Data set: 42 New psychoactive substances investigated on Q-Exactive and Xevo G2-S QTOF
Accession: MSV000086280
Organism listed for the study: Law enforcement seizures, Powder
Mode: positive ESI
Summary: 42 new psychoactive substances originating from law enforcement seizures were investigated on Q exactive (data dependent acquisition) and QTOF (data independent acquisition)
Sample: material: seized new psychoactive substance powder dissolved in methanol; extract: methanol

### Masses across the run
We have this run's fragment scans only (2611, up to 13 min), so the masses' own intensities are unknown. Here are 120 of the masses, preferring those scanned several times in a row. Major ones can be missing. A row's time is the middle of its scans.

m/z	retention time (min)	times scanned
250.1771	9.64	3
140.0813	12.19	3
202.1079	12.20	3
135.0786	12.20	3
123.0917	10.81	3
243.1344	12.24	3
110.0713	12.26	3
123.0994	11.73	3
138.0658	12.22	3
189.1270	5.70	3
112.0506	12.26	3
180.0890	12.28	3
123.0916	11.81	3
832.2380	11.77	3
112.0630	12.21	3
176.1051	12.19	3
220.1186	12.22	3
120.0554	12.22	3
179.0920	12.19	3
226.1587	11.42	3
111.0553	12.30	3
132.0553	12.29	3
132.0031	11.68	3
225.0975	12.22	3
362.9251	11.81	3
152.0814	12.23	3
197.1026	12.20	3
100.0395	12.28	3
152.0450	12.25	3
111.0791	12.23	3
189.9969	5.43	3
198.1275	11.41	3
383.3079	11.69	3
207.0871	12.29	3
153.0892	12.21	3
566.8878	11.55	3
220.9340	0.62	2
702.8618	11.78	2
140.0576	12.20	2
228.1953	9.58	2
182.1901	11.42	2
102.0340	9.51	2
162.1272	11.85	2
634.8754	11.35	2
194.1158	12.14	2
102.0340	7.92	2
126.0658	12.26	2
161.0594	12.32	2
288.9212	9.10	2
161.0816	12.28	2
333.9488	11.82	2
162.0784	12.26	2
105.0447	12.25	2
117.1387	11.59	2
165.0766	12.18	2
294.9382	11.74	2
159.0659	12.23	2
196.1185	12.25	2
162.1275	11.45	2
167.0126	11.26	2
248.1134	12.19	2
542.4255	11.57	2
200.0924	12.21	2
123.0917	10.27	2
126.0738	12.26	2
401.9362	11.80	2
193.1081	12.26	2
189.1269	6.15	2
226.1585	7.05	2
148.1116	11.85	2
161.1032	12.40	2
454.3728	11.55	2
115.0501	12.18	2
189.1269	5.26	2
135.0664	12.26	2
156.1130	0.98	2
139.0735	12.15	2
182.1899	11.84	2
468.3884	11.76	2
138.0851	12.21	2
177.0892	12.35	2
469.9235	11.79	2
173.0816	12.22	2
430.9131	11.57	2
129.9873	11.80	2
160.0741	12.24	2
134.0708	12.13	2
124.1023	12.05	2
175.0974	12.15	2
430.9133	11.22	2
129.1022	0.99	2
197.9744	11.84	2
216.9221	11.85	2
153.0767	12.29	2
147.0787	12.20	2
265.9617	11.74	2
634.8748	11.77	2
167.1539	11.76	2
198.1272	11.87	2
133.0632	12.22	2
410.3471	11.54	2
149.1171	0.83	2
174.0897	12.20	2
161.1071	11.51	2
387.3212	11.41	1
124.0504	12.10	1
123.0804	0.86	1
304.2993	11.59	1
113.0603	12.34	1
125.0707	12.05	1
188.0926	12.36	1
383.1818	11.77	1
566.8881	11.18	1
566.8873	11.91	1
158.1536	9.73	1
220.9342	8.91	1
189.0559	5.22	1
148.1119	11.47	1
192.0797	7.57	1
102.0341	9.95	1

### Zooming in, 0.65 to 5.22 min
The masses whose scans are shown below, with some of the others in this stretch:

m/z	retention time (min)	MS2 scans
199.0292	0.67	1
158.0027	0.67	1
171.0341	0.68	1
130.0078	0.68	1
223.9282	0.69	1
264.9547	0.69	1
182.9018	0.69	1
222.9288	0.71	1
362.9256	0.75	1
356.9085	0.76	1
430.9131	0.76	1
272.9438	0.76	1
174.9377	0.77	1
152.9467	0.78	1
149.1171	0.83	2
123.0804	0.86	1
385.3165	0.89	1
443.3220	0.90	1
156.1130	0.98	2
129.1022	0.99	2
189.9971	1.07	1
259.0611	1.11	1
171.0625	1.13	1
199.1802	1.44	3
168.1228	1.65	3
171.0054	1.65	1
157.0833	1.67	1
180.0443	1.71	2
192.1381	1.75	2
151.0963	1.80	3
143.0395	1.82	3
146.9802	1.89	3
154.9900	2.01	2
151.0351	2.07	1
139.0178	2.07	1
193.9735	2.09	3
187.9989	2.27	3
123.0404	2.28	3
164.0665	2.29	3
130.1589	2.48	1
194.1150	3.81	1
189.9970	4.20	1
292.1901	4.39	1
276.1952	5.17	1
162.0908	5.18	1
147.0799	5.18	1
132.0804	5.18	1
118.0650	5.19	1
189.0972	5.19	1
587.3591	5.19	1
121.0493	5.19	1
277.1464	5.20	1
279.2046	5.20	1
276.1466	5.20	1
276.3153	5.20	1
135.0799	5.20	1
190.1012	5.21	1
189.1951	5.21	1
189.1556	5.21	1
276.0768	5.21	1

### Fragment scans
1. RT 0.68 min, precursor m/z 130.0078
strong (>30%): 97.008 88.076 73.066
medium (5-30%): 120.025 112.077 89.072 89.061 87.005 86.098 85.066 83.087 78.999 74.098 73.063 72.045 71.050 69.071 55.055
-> Unknown.

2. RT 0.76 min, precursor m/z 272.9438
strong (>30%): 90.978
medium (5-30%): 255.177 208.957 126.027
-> Reads as inorganic or metal-containing ion. A better scan would help confirm this. Estimated probability 0.78.

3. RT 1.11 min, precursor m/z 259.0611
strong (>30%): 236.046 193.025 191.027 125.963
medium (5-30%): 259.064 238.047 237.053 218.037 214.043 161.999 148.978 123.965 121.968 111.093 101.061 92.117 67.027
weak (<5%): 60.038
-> Fragments with one fitting formula: 111.093 C6H11N2+, 101.061 C5H9O2+.

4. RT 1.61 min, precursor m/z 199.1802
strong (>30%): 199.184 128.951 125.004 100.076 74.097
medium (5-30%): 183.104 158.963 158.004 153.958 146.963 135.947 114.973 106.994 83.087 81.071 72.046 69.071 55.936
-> Fragments with one fitting formula: 83.087 C6H11+, 81.071 C6H9+, 74.097 C4H12N+, 72.046 C3H6NO+, 69.071 C5H9+.

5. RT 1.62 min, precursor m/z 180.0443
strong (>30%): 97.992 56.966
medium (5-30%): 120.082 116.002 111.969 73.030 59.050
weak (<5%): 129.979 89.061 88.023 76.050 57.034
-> Likely calcium adduct ion: CaC6H10N3O+. Estimated probability 0.90.

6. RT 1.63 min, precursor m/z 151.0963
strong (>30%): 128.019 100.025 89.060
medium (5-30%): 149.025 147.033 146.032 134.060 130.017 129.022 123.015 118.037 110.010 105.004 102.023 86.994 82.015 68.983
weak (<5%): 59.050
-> Ion formula C6H15O4+; adduct and structure open. Some main peaks are unassigned, so the spectrum may be mixed.

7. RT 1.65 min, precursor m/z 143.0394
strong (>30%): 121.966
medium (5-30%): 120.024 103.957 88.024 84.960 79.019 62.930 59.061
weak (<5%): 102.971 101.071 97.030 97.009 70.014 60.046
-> No annotation.

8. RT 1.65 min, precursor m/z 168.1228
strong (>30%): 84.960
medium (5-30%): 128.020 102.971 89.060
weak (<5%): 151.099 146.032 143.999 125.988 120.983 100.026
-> Ion formula C6H18NO4+; adduct and structure open. Some main peaks are unassigned, so the spectrum may be mixed.

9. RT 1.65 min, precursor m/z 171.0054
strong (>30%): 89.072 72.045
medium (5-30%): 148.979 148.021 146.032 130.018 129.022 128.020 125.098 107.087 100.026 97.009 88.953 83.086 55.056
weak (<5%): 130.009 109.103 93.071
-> No annotation.

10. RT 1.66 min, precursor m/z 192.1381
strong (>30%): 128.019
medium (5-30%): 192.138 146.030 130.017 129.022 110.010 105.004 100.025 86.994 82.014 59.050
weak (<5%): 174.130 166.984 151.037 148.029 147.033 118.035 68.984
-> Best ion formula, uncertain: C12H18NO+. This spectrum alone may not be enough to confirm it. Some main peaks are unassigned, so the spectrum may be mixed.

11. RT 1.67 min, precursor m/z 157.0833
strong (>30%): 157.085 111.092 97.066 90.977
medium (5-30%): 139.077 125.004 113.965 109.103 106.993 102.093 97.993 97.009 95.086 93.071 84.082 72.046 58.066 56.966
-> Best ion formula, uncertain: C6H14NaO3+. This spectrum alone may not be enough to confirm it. Some main peaks are unassigned, so the spectrum may be mixed.

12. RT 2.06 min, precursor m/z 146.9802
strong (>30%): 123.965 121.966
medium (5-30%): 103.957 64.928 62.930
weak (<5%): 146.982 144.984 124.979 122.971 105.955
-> Reads as inorganic or metal-containing ion. Estimated probability 0.80.

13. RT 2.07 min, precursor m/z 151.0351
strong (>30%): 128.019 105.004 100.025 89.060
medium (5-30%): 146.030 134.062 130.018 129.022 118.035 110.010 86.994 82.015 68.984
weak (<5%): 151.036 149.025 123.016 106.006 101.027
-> Likely magnesium adduct ion: MgC5H7N2O2+. Estimated probability 0.79.

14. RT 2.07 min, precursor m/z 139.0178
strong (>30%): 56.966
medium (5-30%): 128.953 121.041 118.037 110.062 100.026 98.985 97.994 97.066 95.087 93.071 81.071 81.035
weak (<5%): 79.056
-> Likely calcium adduct ion: CaC4H7N2O+. A better scan would help confirm this. Estimated probability 0.90.

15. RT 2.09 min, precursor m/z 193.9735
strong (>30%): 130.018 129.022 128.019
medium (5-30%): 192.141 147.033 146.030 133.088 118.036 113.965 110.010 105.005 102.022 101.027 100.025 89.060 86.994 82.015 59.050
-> Not annotated.

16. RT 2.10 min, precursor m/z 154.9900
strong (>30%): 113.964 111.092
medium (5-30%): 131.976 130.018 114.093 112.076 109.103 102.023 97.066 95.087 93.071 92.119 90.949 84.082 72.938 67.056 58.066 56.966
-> No annotation.

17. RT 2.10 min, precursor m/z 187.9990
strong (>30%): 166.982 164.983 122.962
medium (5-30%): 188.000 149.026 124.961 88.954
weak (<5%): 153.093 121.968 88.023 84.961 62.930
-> Reads as inorganic or metal-containing ion. Estimated probability 0.80.

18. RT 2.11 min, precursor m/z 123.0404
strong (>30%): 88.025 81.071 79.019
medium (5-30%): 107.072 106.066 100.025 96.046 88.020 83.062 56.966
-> No confident match or formula.

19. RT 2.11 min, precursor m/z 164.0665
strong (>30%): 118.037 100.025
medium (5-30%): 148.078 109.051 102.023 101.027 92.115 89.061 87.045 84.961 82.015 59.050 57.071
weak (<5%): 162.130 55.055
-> No confident match or formula.

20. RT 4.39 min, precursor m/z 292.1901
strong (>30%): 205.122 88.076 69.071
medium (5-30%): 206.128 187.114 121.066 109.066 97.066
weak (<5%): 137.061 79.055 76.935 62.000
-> Likely formula C17H25NO3 ([M+H]+, ion C17H26NO3+). Estimated probability 0.80.
Chance of each structure for C17H25NO3 [M+H]+: COc1cccc(C2(N3CCOCC3)CCCC(O)C2)c1 (in silico) (0.10); COc1cccc(C2(N3CCOCC3)CCCCC2O)c1 (in silico) (0.05); other (0.85)
Annotated peaks: 205.122 C13H17O2+ (loss of C4H9NO); 187.114 C13H15O+ (loss of C4H11NO2); 137.061 C8H9O2+ (loss of C9H17NO); 121.066 C8H9O+ (loss of C9H17NO2); 109.066 C7H9O+ (loss of C10H17NO2); 97.066 C6H9O+ (loss of C11H17NO2); 88.076 C4H10NO+; 69.071 C5H9+

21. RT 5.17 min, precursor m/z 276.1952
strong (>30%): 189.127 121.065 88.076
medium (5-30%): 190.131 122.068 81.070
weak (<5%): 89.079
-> Likely formula C17H25NO2 ([M+H]+, ion C17H26NO2+). Estimated probability 0.97.
Chance of each structure for C17H25NO2 [M+H]+: 3-MeO-PCMo, COc1cccc(C2(N3CCOCC3)CCCCC2)c1 (0.44); 4-[1-(4-methoxyphenyl)cyclohexyl]morpholine, COc1ccc(C2(N3CCOCC3)CCCCC2)cc1 (0.03); other (0.53)
Annotated peaks: 189.127 C13H17O+ (loss of C4H9NO); 121.065 C8H9O+ (loss of C9H17NO); 88.076 C4H10NO+ (loss of C13H16O); 81.070 C6H9+ (loss of C11H17NO2)

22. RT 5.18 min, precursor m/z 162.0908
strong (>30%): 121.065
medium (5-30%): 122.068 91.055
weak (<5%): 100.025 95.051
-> Ion formula C10H12NO+; adduct and structure open. Estimated probability 1.00.
Annotated peaks: 121.065 C8H9O+ (loss of C2H3N); 91.055 C7H7+ (loss of C3H5NO)

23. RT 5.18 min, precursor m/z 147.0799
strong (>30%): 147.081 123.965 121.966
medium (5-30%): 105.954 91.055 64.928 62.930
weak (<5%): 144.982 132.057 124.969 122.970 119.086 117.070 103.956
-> Reads as inorganic or metal-containing ion. Estimated probability 0.80.

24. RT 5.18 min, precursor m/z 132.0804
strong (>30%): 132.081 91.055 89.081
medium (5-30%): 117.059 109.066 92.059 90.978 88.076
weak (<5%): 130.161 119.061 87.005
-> Ion formula C9H10N+; adduct and structure open. Estimated probability 0.95. Class: Benzene and substituted derivatives.
Annotated peaks: 132.081 precursor; 91.055 C7H7+ (loss of C2H3N)

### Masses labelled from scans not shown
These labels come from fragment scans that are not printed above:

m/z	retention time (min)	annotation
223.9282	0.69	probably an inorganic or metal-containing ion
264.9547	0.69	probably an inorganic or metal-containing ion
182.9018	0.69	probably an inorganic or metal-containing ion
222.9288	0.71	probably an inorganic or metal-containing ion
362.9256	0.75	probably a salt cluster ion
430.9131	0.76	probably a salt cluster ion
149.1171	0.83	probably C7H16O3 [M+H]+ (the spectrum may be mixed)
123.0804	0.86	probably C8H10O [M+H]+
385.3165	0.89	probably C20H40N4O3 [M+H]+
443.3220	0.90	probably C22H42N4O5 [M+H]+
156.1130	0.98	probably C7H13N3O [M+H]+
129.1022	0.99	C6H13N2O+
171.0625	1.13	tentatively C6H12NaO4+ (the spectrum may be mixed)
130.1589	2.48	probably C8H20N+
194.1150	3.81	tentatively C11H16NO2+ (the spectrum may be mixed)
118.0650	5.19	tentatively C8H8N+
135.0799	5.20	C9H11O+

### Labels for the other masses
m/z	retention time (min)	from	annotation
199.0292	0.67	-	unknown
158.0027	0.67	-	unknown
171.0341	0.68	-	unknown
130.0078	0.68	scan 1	unknown
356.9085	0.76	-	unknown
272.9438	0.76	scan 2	probably an inorganic or metal-containing ion
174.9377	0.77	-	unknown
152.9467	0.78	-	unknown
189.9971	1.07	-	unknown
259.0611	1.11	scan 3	unknown
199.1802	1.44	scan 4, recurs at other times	unknown (perhaps background, or a peak's tail)
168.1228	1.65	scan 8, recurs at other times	probably C6H18NO4+ (the spectrum may be mixed) (perhaps background, or a peak's tail)
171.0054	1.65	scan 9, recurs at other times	unknown (perhaps background, or a peak's tail)
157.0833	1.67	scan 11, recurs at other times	tentatively C6H14NaO3+ (the spectrum may be mixed) (perhaps background, or a peak's tail)
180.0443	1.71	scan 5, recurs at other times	probably a calcium adduct ion (perhaps background, or a peak's tail)
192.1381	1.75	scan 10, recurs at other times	tentatively C12H18NO+ (the spectrum may be mixed) (perhaps background, or a peak's tail)
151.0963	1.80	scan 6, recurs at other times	probably C6H15O4+ (the spectrum may be mixed) (perhaps background, or a peak's tail)
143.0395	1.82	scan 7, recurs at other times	unknown (perhaps background, or a peak's tail)
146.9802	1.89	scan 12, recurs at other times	probably an inorganic or metal-containing ion (perhaps background, or a peak's tail)
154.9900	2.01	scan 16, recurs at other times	unknown (perhaps background, or a peak's tail)
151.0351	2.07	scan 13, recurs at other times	probably a magnesium adduct ion (perhaps background, or a peak's tail)
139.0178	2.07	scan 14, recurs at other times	probably a calcium adduct ion (perhaps background, or a peak's tail)
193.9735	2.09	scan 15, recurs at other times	unknown (perhaps background, or a peak's tail)
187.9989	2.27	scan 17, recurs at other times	probably an inorganic or metal-containing ion (perhaps background, or a peak's tail)
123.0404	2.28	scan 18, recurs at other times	unknown (perhaps background, or a peak's tail)
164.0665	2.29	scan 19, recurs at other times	unknown (perhaps background, or a peak's tail)
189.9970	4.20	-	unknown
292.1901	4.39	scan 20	probably C17H25NO3 [M+H]+
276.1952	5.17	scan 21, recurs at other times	probably C17H25NO2 [M+H]+ (perhaps background, or a peak's tail)
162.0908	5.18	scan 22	C10H12NO+
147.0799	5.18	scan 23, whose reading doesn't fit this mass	unknown
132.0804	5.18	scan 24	C9H10N+
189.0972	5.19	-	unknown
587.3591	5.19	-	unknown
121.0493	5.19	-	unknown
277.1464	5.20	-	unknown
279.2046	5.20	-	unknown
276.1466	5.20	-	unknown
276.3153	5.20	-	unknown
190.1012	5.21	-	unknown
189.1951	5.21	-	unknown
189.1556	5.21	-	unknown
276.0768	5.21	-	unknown